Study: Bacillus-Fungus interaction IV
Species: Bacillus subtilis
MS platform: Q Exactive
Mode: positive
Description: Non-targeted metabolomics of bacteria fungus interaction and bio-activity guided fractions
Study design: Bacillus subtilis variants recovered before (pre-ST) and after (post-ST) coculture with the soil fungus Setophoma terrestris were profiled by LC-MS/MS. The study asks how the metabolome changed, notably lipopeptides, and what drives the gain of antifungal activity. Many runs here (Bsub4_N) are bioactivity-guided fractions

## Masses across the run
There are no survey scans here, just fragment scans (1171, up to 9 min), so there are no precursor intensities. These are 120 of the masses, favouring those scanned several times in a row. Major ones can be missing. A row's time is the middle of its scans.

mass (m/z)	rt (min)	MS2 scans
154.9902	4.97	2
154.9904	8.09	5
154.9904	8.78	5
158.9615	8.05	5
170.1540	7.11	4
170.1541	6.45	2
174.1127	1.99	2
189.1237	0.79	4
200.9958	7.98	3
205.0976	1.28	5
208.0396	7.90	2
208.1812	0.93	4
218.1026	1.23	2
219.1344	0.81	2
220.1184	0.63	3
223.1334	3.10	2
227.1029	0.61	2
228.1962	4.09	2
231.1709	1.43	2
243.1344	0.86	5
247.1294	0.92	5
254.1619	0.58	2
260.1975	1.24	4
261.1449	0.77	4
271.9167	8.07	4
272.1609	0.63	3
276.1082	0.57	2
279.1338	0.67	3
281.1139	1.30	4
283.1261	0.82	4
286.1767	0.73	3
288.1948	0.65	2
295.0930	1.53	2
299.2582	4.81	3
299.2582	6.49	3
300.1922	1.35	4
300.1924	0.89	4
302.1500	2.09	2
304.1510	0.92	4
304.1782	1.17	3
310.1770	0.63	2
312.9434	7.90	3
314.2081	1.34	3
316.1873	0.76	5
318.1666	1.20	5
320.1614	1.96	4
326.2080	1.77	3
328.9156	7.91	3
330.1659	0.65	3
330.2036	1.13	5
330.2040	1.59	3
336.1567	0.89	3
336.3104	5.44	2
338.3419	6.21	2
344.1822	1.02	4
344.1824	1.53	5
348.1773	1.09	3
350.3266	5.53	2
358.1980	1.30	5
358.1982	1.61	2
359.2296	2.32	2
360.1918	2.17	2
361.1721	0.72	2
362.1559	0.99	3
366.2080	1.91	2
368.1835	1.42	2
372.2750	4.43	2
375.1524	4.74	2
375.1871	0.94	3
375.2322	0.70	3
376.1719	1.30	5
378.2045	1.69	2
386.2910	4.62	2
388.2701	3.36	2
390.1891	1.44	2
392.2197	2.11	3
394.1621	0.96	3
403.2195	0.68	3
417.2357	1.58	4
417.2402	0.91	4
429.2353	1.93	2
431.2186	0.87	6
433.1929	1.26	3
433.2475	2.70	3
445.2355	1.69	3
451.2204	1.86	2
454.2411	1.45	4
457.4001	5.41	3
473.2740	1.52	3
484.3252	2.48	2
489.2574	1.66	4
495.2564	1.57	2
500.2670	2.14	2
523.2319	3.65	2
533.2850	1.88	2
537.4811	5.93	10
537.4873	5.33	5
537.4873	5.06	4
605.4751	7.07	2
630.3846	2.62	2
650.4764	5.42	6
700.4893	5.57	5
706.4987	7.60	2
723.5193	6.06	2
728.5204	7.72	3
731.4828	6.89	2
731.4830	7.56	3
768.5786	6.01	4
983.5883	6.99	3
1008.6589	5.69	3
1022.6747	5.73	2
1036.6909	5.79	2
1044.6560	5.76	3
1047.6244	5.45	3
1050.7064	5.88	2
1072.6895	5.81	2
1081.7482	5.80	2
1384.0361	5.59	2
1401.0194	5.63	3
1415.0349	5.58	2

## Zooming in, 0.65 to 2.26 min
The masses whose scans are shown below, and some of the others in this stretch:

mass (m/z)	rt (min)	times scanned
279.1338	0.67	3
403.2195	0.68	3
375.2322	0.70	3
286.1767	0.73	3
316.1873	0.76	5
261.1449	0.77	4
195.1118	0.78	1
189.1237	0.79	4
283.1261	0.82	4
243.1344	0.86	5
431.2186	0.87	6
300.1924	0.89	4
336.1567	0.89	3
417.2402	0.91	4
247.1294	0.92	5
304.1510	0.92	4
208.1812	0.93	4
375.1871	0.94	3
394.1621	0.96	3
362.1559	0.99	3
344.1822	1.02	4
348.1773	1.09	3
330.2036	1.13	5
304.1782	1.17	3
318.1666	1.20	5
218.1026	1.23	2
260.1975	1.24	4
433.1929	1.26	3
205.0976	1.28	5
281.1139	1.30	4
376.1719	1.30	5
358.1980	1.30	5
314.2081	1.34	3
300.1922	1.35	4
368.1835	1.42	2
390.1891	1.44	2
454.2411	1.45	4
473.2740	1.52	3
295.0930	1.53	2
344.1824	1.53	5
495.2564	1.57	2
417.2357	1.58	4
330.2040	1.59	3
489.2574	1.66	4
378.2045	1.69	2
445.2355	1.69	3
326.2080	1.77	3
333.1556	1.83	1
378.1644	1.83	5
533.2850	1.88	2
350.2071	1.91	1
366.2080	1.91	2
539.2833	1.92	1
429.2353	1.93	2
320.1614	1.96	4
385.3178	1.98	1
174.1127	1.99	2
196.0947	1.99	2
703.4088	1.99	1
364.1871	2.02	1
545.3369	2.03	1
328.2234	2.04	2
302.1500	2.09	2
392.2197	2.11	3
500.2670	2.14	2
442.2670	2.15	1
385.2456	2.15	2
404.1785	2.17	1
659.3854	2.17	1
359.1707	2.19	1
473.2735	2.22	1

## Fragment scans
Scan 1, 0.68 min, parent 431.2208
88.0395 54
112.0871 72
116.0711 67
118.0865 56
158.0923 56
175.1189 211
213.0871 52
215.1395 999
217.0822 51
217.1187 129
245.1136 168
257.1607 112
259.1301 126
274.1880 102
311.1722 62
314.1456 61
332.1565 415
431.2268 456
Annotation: By mass alone: 158.0923 C6H12N3O2+, 118.0865 C5H12NO2+, 116.0711 C5H10NO2+, 88.0395 C3H6NO2+. Candidate ion formulas, none certain: C19H32N6NaO2S+ 0.16. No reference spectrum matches.

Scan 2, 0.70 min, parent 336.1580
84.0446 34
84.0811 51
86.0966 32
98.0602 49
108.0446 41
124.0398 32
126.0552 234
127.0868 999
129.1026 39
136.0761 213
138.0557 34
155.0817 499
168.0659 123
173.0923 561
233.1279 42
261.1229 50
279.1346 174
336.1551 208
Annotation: [M+H]+ of C16H21N3O5; a weak lead is Gly-Pro-Tyr, NCC(=O)N1CCCC1C(=O)NC(Cc1ccc(O)cc1)C(=O)O or something close to it.
Annotated peaks:
- 84.0811 C5H10N+
- 98.0602 C5H8NO+
- 108.0446 C6H6NO+
- 126.0552 C6H8NO2+
- 127.0868 C6H11N2O+
- 136.0761 C8H10NO+
- 155.0817 C7H11N2O2+
- 168.0659 C8H10NO3+
- 173.0923 C7H13N2O3+
- 233.1279 C13H17N2O2+
- 261.1229 C14H17N2O3+
- 279.1346 C14H19N2O4+
- 336.1551 C16H22N3O5+ precursor

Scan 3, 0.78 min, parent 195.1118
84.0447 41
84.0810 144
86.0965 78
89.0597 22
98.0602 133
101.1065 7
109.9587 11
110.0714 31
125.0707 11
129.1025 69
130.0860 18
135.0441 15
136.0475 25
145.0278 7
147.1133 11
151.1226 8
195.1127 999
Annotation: Tentative composition C10H15N2O2+.
Annotated peaks:
- 84.0447 C4H6NO+
- 84.0810 C5H10N+
- 86.0965 C5H12N+
- 98.0602 C5H8NO+
- 125.0707 C6H9N2O+
- 129.1025 C6H13N2O+
- 130.0860 C6H12NO2+
- 135.0441 C8H7O2+
- 151.1226 C9H15N2+
- 195.1127 C10H15N2O2+ precursor

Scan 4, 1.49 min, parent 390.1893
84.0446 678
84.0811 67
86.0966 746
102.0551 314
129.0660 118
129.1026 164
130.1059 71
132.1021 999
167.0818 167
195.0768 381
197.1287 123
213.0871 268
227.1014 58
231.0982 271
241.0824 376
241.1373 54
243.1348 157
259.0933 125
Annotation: [M+H]+ of C16H27N3O8; a weak lead is Glu-Glu-Leu, CC(C)CC(NC(=O)C(CCC(=O)O)NC(=O)C(N)CCC(=O)O)C(=O)O or something close to it. Class: Polypeptides.
Annotated peaks:
- 84.0446 C4H6NO+
- 84.0811 C5H10N+
- 86.0966 C5H12N+
- 102.0551 C4H8NO2+
- 129.0660 C5H9N2O2+
- 129.1026 C6H13N2O+
- 132.1021 C6H14NO2+
- 167.0818 C8H11N2O2+
- 195.0768 C9H11N2O3+
- 197.1287 C10H17N2O2+
- 213.0871 C9H13N2O4+
- 231.0982 C9H15N2O5+
- 241.0824 C10H13N2O5+
- 243.1348 C11H19N2O4+
- 259.0933 C10H15N2O6+
Candidates for C16H27N3O8 [M+H]+, with the chance of each:
- Glu-Glu-Leu, CC(C)CC(NC(=O)C(CCC(=O)O)NC(=O)C(N)CCC(=O)O)C(=O)O, p=0.34
- Glu-Glu-Ile, CCC(C)C(NC(=O)C(CCC(=O)O)NC(=O)C(N)CCC(=O)O)C(=O)O, p=0.10
- something else, p=0.56

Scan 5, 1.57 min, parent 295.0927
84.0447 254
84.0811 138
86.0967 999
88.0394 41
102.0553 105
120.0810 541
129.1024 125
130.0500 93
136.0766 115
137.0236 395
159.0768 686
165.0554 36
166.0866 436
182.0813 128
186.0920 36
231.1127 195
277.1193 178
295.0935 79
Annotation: C13H15N2O6+; most likely C13H14N2O6 as [M+H]+. No structure assigned. This scan alone may not settle the call.
Annotated peaks:
- 84.0447 C4H6NO+
- 84.0811 C5H10N+
- 88.0394 C3H6NO2+
- 102.0553 C4H8NO2+
- 120.0810 C8H10N+
- 130.0500 C5H8NO3+
- 136.0766 C8H10NO+
- 137.0236 C7H5O3+
- 159.0768 C6H11N2O3+
- 166.0866 C9H12NO2+
- 182.0813 C9H12NO3+
- 295.0935 C13H15N2O6+ precursor

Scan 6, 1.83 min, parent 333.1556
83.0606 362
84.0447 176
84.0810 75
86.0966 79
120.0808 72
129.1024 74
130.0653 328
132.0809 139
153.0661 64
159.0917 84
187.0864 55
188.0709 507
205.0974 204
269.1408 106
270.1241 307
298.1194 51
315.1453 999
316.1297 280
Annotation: [M+H]+ of C16H20N4O4; a weak lead is Glutaminyl-tryptophan, NC(=O)CCC(N)C(=O)NC(Cc1c[nH]c2ccccc12)C(=O)O or something close to it. Class: Carboxylic acids and derivatives.
Annotated peaks:
- 83.0606 C4H7N2+
- 84.0447 C4H6NO+
- 84.0810 C5H10N+
- 86.0966 C5H12N+
- 120.0808 C8H10N+
- 129.1024 C6H13N2O+
- 130.0653 C9H8N+
- 132.0809 C9H10N+
- 153.0661 C7H9N2O2+
- 159.0917 C10H11N2+
- 187.0864 C11H11N2O+
- 188.0709 C11H10NO2+
- 205.0974 C11H13N2O2+
- 269.1408 C15H17N4O+
- 270.1241 C15H16N3O2+
- 298.1194 C16H16N3O3+
- 315.1453 C16H19N4O3+
- 316.1297 C16H18N3O4+

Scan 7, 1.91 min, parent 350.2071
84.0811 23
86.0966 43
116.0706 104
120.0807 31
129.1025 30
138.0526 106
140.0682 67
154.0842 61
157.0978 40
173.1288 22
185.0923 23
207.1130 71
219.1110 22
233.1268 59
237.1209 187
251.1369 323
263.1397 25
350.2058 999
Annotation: C16H29N3NaO4+; most likely C16H29N3O4 as [M+Na]+. No structure assigned.
Annotated peaks:
- 84.0811 C5H10N+
- 86.0966 C5H12N+
- 116.0706 C5H10NO2+
- 120.0807 C8H10N+
- 129.1025 C6H13N2O+
- 138.0526 C5H9NNaO2+
- 140.0682 C5H11NNaO2+
- 154.0842 C6H13NNaO2+
- 157.0978 C7H13N2O2+
- 173.1288 C8H17N2O2+
- 185.0923 C8H13N2O3+
- 207.1130 C11H15N2O2+
- 219.1110 C10H16N2NaO2+
- 233.1268 C11H18N2NaO2+
- 237.1209 C10H18N2NaO3+
- 251.1369 C11H20N2NaO3+
- 263.1397 C14H19N2O3+
- 350.2058 C16H29N3NaO4+ precursor

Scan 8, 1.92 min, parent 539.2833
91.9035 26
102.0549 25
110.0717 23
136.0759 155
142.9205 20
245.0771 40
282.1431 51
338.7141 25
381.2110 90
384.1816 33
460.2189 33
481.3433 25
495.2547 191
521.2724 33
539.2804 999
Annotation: Tentative composition C24H39N6O8+. Another ion of the same compound would help confirm this.
Annotated peaks:
- 102.0549 C4H8NO2+
- 110.0717 C5H8N3+
- 136.0759 C8H10NO+
- 460.2189 C22H30N5O6+
- 495.2547 C22H35N6O7+
- 521.2724 C24H37N6O7+
- 539.2804 C24H39N6O8+ precursor

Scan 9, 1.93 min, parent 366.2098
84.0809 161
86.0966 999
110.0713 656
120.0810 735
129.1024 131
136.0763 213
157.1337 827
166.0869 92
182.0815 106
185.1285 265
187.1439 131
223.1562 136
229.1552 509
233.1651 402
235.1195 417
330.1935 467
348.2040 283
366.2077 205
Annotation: By mass alone: 136.0763 C8H10NO+, 120.0810 C8H10N+, 110.0713 C5H8N3+, 86.0966 C5H12N+, 84.0809 C5H10N+. No formula scored well. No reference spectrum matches.

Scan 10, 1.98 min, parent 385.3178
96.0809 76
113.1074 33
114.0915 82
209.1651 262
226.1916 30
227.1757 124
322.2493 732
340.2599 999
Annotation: Losses from the precursor: C2H7N to 340.2599. Candidate ion formulas, none certain: C20H41N4O3+ 0.65. The first would be C20H40N4O3 as [M+H]+. Assuming C20H41N4O3+: assigned product ions: 340.2599 C18H34N3O3+, 322.2493 C18H32N3O2+, 227.1757 C12H23N2O2+, 209.1651 C12H21N2O+, 114.0915 C6H12NO+, 96.0809 C6H10N+. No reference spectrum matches.

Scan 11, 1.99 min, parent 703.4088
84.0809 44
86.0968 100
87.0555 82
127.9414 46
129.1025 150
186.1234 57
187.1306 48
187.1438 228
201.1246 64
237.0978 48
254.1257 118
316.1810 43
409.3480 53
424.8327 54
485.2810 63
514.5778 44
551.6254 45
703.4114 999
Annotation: By mass alone: 129.1025 C6H13N2O+, 87.0555 C3H7N2O+, 86.0968 C5H12N+, 84.0809 C5H10N+. No formula scored well. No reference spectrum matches.

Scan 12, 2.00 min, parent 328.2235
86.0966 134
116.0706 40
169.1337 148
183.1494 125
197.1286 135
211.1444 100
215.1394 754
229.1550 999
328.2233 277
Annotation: C16H30N3O4+; most likely C16H29N3O4 as [M+H]+. No structure assigned.
Annotated peaks:
- 86.0966 C5H12N+
- 169.1337 C9H17N2O+
- 183.1494 C10H19N2O+
- 197.1286 C10H17N2O2+
- 211.1444 C11H19N2O2+
- 215.1394 C10H19N2O3+
- 229.1550 C11H21N2O3+
- 328.2233 C16H30N3O4+ precursor
Candidates for C16H29N3O4 [M+H]+, with the chance of each:
- Ile-Pro-Val, CCC(C)C(N)C(=O)N1CCCC1C(=O)NC(C(=O)O)C(C)C, p=0.28
- Leu-Pro-Val, CC(C)CC(N)C(=O)N1CCCC1C(=O)NC(C(=O)O)C(C)C, p=0.14
- Diprotin B, CC(C)CC(NC(=O)C1CCCN1C(=O)C(N)C(C)C)C(=O)O, p=0.08
- CCC(C)C(NC(=O)C1CCCN1C(=O)C(N)C(C)C)C(=O)O, p=0.06
- something else, p=0.44

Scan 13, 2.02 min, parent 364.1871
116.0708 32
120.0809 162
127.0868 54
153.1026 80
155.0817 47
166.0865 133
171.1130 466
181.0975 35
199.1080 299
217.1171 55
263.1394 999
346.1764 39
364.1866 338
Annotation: Likely Thr-Pro-Phe, CC(O)C(N)C(=O)N1CCCC1C(=O)NC(Cc1ccccc1)C(=O)O or a close isomer (C18H25N3O5, [M+H]+). Class: Polypeptides.
Annotated peaks:
- 120.0809 C8H10N+
- 127.0868 C6H11N2O+
- 153.1026 C8H13N2O+
- 155.0817 C7H11N2O2+
- 166.0865 C9H12NO2+
- 171.1130 C8H15N2O2+
- 199.1080 C9H15N2O3+
- 263.1394 C14H19N2O3+
- 364.1866 C18H26N3O5+ precursor

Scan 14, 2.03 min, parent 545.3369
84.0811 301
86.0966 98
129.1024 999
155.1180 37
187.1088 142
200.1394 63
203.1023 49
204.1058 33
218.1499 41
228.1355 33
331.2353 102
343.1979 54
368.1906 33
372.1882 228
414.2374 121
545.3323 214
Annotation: By mass alone: 86.0966 C5H12N+, 84.0811 C5H10N+. No formula scored well. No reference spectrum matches.

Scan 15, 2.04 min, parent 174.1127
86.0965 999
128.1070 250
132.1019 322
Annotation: [M+H]+ of C8H15NO3; a weak lead is N-acetyl-l-leucine, CC(=O)NC(CC(C)C)C(=O)O or something close to it. Class: Carboxylic acids and derivatives.
Annotated peaks:
- 86.0965 C5H12N+
- 128.1070 C7H14NO+
- 132.1019 C6H14NO2+

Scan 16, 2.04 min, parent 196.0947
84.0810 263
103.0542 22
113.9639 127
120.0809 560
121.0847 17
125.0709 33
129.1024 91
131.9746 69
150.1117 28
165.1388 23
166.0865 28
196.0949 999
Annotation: Appears at about the same time as scan 15, and the two masses fit one molecule, C8H15NO3, as [M+H]+ there and [M+Na]+ here. The ion is then C8H15NNaO3+.
Annotated peaks:
- 84.0810 C5H10N+
- 120.0809 C8H10N+
- 196.0949 C8H15NNaO3+ precursor
Candidates for C8H15NO3 [M+Na]+, with the chance of each:
- N-acetyl-l-leucine, CC(=O)NC(CC(C)C)C(=O)O, p=0.37
- N-Acetyl-allo-isoleucine, CCC(C)C(NC(C)=O)C(=O)O, p=0.14
- something else, p=0.49

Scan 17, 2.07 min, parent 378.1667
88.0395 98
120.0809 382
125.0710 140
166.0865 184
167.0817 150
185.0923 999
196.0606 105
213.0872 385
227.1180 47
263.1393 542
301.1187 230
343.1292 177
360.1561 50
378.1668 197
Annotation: [M+H]+ of C18H23N3O6; a weak lead is Asp-Pro-Phe, NC(CC(=O)O)C(=O)N1CCCC1C(=O)NC(Cc1ccccc1)C(=O)O or something close to it.
Annotated peaks:
- 88.0395 C3H6NO2+
- 120.0809 C8H10N+
- 125.0710 C6H9N2O+
- 166.0865 C9H12NO2+
- 167.0817 C8H11N2O2+
- 185.0923 C8H13N2O3+
- 196.0606 C9H10NO4+
- 213.0872 C9H13N2O4+
- 227.1180 C14H15N2O+
- 263.1393 C14H19N2O3+
- 301.1187 C16H17N2O4+
- 343.1292 C18H19N2O5+
- 360.1561 C18H22N3O5+
- 378.1668 C18H24N3O6+ precursor

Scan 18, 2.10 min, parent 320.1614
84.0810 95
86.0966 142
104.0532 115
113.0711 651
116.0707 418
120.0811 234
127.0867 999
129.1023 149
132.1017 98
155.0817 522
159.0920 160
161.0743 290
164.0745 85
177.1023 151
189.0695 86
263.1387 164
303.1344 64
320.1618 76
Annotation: The ion is C16H22N3O4+.
Annotated peaks:
- 84.0810 C5H10N+
- 86.0966 C5H12N+
- 113.0711 C5H9N2O+
- 116.0707 C5H10NO2+
- 120.0811 C8H10N+
- 127.0867 C6H11N2O+
- 129.1023 C6H13N2O+
- 132.1017 C6H14NO2+
- 155.0817 C7H11N2O2+
- 159.0920 C10H11N2+
- 177.1023 C10H13N2O+
- 189.0695 C15H9+
- 263.1387 C14H19N2O3+
- 303.1344 C16H19N2O4+
- 320.1618 C16H22N3O4+ precursor

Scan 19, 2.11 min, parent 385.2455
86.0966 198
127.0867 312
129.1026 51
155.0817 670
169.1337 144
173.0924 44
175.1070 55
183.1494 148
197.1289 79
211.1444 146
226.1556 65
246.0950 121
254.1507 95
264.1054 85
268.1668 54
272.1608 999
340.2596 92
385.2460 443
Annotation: C18H33N4O5+; most likely C18H32N4O5 as [M+H]+. No structure assigned. Class: Polypeptides.
Annotated peaks:
- 86.0966 C5H12N+
- 127.0867 C6H11N2O+
- 129.1026 C6H13N2O+
- 155.0817 C7H11N2O2+
- 169.1337 C9H17N2O+
- 173.0924 C7H13N2O3+
- 175.1070 C7H15N2O3+
- 183.1494 C10H19N2O+
- 197.1289 C10H17N2O2+
- 211.1444 C11H19N2O2+
- 226.1556 C11H20N3O2+
- 246.0950 C8H14N4O5+•
- 254.1507 C12H20N3O3+
- 268.1668 C13H22N3O3+
- 272.1608 C12H22N3O4+
- 385.2460 C18H33N4O5+ precursor

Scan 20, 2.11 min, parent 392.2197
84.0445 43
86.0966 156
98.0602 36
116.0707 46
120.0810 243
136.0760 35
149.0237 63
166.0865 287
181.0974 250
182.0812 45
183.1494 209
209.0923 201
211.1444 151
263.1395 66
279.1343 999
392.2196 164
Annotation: C20H30N3O5+; most likely C20H29N3O5 as [M+H]+. No structure assigned.
Annotated peaks:
- 84.0445 C4H6NO+
- 86.0966 C5H12N+
- 116.0707 C5H10NO2+
- 120.0810 C8H10N+
- 149.0237 C8H5O3+
- 166.0865 C9H12NO2+
- 181.0974 C9H13N2O2+
- 182.0812 C9H12NO3+
- 183.1494 C10H19N2O+
- 209.0923 C10H13N2O3+
- 211.1444 C11H19N2O2+
- 263.1395 C14H19N2O3+
- 279.1343 C14H19N2O4+
- 392.2196 C20H30N3O5+ precursor

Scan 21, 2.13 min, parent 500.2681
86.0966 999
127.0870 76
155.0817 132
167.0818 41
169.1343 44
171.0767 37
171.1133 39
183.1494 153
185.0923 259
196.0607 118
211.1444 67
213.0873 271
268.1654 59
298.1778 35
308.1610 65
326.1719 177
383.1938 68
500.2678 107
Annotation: By mass alone: 127.0870 C6H11N2O+, 86.0966 C5H12N+. No formula scored well. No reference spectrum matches.

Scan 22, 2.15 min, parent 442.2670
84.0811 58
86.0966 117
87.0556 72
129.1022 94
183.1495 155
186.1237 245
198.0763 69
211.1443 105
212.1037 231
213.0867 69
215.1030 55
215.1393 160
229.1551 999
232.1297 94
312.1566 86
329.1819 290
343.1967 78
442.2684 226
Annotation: C20H36N5O6+; most likely C20H35N5O6 as [M+H]+. No structure assigned.
Annotated peaks:
- 84.0811 C5H10N+
- 86.0966 C5H12N+
- 87.0556 C3H7N2O+
- 129.1022 C6H13N2O+
- 183.1495 C10H19N2O+
- 186.1237 C8H16N3O2+
- 198.0763 C9H12NO4+
- 211.1443 C11H19N2O2+
- 212.1037 C9H14N3O3+
- 213.0867 C9H13N2O4+
- 215.1030 C9H15N2O4+
- 215.1393 C10H19N2O3+
- 229.1551 C11H21N2O3+
- 232.1297 C9H18N3O4+
- 312.1566 C14H22N3O5+
- 329.1819 C14H25N4O5+
- 343.1967 C15H27N4O5+
- 442.2684 C20H36N5O6+ precursor
Candidates for C20H35N5O6 [M+H]+, with the chance of each:
- CCC(C)C(NC(=O)C1CCCN1C(=O)C(NC(=O)C(N)CC(N)=O)C(C)C)C(=O)O (in silico), p=0.09
- CCC(C)C(NC(=O)C1CCCN1C(=O)C(CC(N)=O)NC(=O)C(N)C(C)C)C(=O)O (in silico), p=0.03
- something else, p=0.88

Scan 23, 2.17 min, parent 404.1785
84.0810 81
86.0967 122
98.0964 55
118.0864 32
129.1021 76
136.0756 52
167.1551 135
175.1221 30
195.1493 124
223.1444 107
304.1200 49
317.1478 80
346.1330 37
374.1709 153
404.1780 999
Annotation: Tentative composition C18H27N3NaO6+.
Annotated peaks:
- 84.0810 C5H10N+
- 86.0967 C5H12N+
- 98.0964 C6H12N+
- 118.0864 C5H12NO2+
- 129.1021 C6H13N2O+
- 136.0756 C8H10NO+
- 167.1551 C10H19N2+
- 195.1493 C11H19N2O+
- 223.1444 C12H19N2O2+
- 304.1200 C16H18NO5+
- 317.1478 C15H22N2NaO4+
- 374.1709 C17H25N3NaO5+
- 404.1780 C18H27N3NaO6+ precursor

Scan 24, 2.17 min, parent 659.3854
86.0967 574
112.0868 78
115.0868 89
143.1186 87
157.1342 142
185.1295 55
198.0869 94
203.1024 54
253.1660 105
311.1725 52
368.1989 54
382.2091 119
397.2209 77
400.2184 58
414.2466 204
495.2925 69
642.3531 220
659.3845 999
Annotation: C27H51N10O9+; most likely C27H50N10O9 as [M+H]+. No structure assigned.
Annotated peaks:
- 86.0967 C5H12N+
- 112.0868 C5H10N3+
- 115.0868 C5H11N2O+
- 143.1186 C7H15N2O+
- 157.1342 C8H17N2O+
- 185.1295 C9H17N2O2+
- 198.0869 C8H12N3O3+
- 203.1024 C8H15N2O4+
- 368.1989 C10H26N9O6+
- 400.2184 C17H30N5O6+
- 659.3845 C27H51N10O9+ precursor

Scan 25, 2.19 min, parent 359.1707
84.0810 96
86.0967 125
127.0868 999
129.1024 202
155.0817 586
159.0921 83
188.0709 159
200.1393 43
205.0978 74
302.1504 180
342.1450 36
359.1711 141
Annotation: Likely NCC(=O)N1CCCC1C(=O)NC(Cc1c[nH]c2ccccc12)C(=O)O or a close isomer (C18H22N4O4, [M+H]+). Class: Carboxylic acids and derivatives.
Annotated peaks:
- 84.0810 C5H10N+
- 86.0967 C5H12N+
- 127.0868 C6H11N2O+
- 129.1024 C6H13N2O+
- 155.0817 C7H11N2O2+
- 159.0921 C10H11N2+
- 188.0709 C11H10NO2+
- 200.1393 C9H18N3O2+
- 205.0978 C11H13N2O2+
- 302.1504 C16H20N3O3+
- 359.1711 C18H23N4O4+ precursor

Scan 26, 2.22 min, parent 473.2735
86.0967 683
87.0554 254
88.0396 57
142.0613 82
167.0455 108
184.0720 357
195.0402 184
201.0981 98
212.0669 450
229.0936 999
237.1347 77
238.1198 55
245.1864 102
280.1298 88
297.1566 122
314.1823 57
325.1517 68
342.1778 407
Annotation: By mass alone: 88.0396 C3H6NO2+, 87.0554 C3H7N2O+, 86.0967 C5H12N+. No formula scored well. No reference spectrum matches.

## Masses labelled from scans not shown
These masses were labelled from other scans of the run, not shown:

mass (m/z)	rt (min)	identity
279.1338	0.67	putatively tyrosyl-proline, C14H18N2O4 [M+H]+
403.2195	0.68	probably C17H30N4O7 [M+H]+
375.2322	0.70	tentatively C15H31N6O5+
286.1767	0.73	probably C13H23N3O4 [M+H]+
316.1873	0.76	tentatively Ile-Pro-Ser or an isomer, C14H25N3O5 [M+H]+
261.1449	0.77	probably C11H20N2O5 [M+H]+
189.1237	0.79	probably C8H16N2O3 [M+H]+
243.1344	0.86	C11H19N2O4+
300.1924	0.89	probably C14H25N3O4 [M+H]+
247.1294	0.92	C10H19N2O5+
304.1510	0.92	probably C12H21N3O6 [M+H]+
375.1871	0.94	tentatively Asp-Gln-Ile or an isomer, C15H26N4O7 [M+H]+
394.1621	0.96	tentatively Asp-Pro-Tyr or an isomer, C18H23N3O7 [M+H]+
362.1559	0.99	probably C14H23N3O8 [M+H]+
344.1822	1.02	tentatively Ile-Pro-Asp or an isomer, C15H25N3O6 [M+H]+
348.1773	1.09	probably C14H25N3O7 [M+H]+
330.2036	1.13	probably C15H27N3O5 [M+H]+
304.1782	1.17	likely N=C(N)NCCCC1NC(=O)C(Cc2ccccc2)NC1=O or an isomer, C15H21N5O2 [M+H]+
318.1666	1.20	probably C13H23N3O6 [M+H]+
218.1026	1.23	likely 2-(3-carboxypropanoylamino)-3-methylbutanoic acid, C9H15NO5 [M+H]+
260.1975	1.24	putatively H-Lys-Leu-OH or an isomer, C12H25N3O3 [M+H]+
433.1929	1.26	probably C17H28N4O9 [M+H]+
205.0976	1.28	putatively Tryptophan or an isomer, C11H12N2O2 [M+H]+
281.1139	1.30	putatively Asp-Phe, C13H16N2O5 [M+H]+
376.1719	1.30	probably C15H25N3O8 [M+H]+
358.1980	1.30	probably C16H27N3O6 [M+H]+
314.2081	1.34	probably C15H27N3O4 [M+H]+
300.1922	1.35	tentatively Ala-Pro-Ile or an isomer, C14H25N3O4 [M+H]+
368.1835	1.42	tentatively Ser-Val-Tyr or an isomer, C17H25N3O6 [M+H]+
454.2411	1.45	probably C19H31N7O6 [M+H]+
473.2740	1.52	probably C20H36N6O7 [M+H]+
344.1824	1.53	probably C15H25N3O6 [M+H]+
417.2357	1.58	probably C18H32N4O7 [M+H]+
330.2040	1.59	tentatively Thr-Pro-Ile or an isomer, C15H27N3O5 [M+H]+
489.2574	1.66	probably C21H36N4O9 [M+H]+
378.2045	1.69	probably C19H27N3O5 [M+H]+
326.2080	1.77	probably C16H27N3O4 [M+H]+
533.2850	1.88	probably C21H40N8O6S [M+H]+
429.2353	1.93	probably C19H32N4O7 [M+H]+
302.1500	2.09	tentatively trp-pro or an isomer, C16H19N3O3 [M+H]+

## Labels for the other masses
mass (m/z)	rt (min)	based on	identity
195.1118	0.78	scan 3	tentatively C10H15N2O2+
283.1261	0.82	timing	probably [M+Na]+ of the molecule that gives 261.1449 (C11H20N2O5)
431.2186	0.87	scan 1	no label
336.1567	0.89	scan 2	tentatively Gly-Pro-Tyr or an isomer, C16H21N3O5 [M+H]+
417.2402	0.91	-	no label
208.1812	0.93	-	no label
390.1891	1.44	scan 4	tentatively Glu-Glu-Leu or an isomer, C16H27N3O8 [M+H]+
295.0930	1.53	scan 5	probably C13H14N2O6 [M+H]+
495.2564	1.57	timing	probably [M+Na]+ of the molecule that gives 473.2740 (C20H36N6O7)
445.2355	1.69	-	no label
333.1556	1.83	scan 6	tentatively Glutaminyl-tryptophan or an isomer, C16H20N4O4 [M+H]+
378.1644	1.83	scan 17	tentatively Asp-Pro-Phe or an isomer, C18H23N3O6 [M+H]+
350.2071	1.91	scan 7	probably C16H29N3O4 [M+Na]+
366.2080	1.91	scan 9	no label
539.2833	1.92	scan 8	tentatively C24H39N6O8+
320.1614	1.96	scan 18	C16H22N3O4+
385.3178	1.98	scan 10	no label
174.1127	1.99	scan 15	tentatively N-acetyl-l-leucine or an isomer, C8H15NO3 [M+H]+
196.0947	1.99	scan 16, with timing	probably [M+Na]+ of the molecule that gives 174.1127 (tentatively N-acetyl-l-leucine or an isomer)
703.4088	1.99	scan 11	no label
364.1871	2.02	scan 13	likely Thr-Pro-Phe or an isomer, C18H25N3O5 [M+H]+
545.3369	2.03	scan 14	no label
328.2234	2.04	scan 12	probably C16H29N3O4 [M+H]+
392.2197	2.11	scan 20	probably C20H29N3O5 [M+H]+
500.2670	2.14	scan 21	no label
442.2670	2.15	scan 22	probably C20H35N5O6 [M+H]+
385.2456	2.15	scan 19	probably C18H32N4O5 [M+H]+
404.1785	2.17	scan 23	tentatively C18H27N3NaO6+
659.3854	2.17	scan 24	probably C27H50N10O9 [M+H]+
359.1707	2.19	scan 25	likely NCC(=O)N1CCCC1C(=O)NC(Cc1c[nH]c2ccccc12)C(=O)O or an isomer, C18H22N4O4 [M+H]+
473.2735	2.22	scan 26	no label

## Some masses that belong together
- At 0.77 min, 2 masses probably come from one molecule, C11H20N2O5: 261.1449 [M+H]+ and 283.1261 [M+Na]+.
- At 1.52 min, 2 masses probably come from one molecule, C20H36N6O7: 473.2740 [M+H]+ and 495.2564 [M+Na]+.
- At 1.99 min, 2 masses probably come from one molecule, tentatively N-acetyl-l-leucine or an isomer (C8H15NO3): 174.1127 [M+H]+ and 196.0947 [M+Na]+.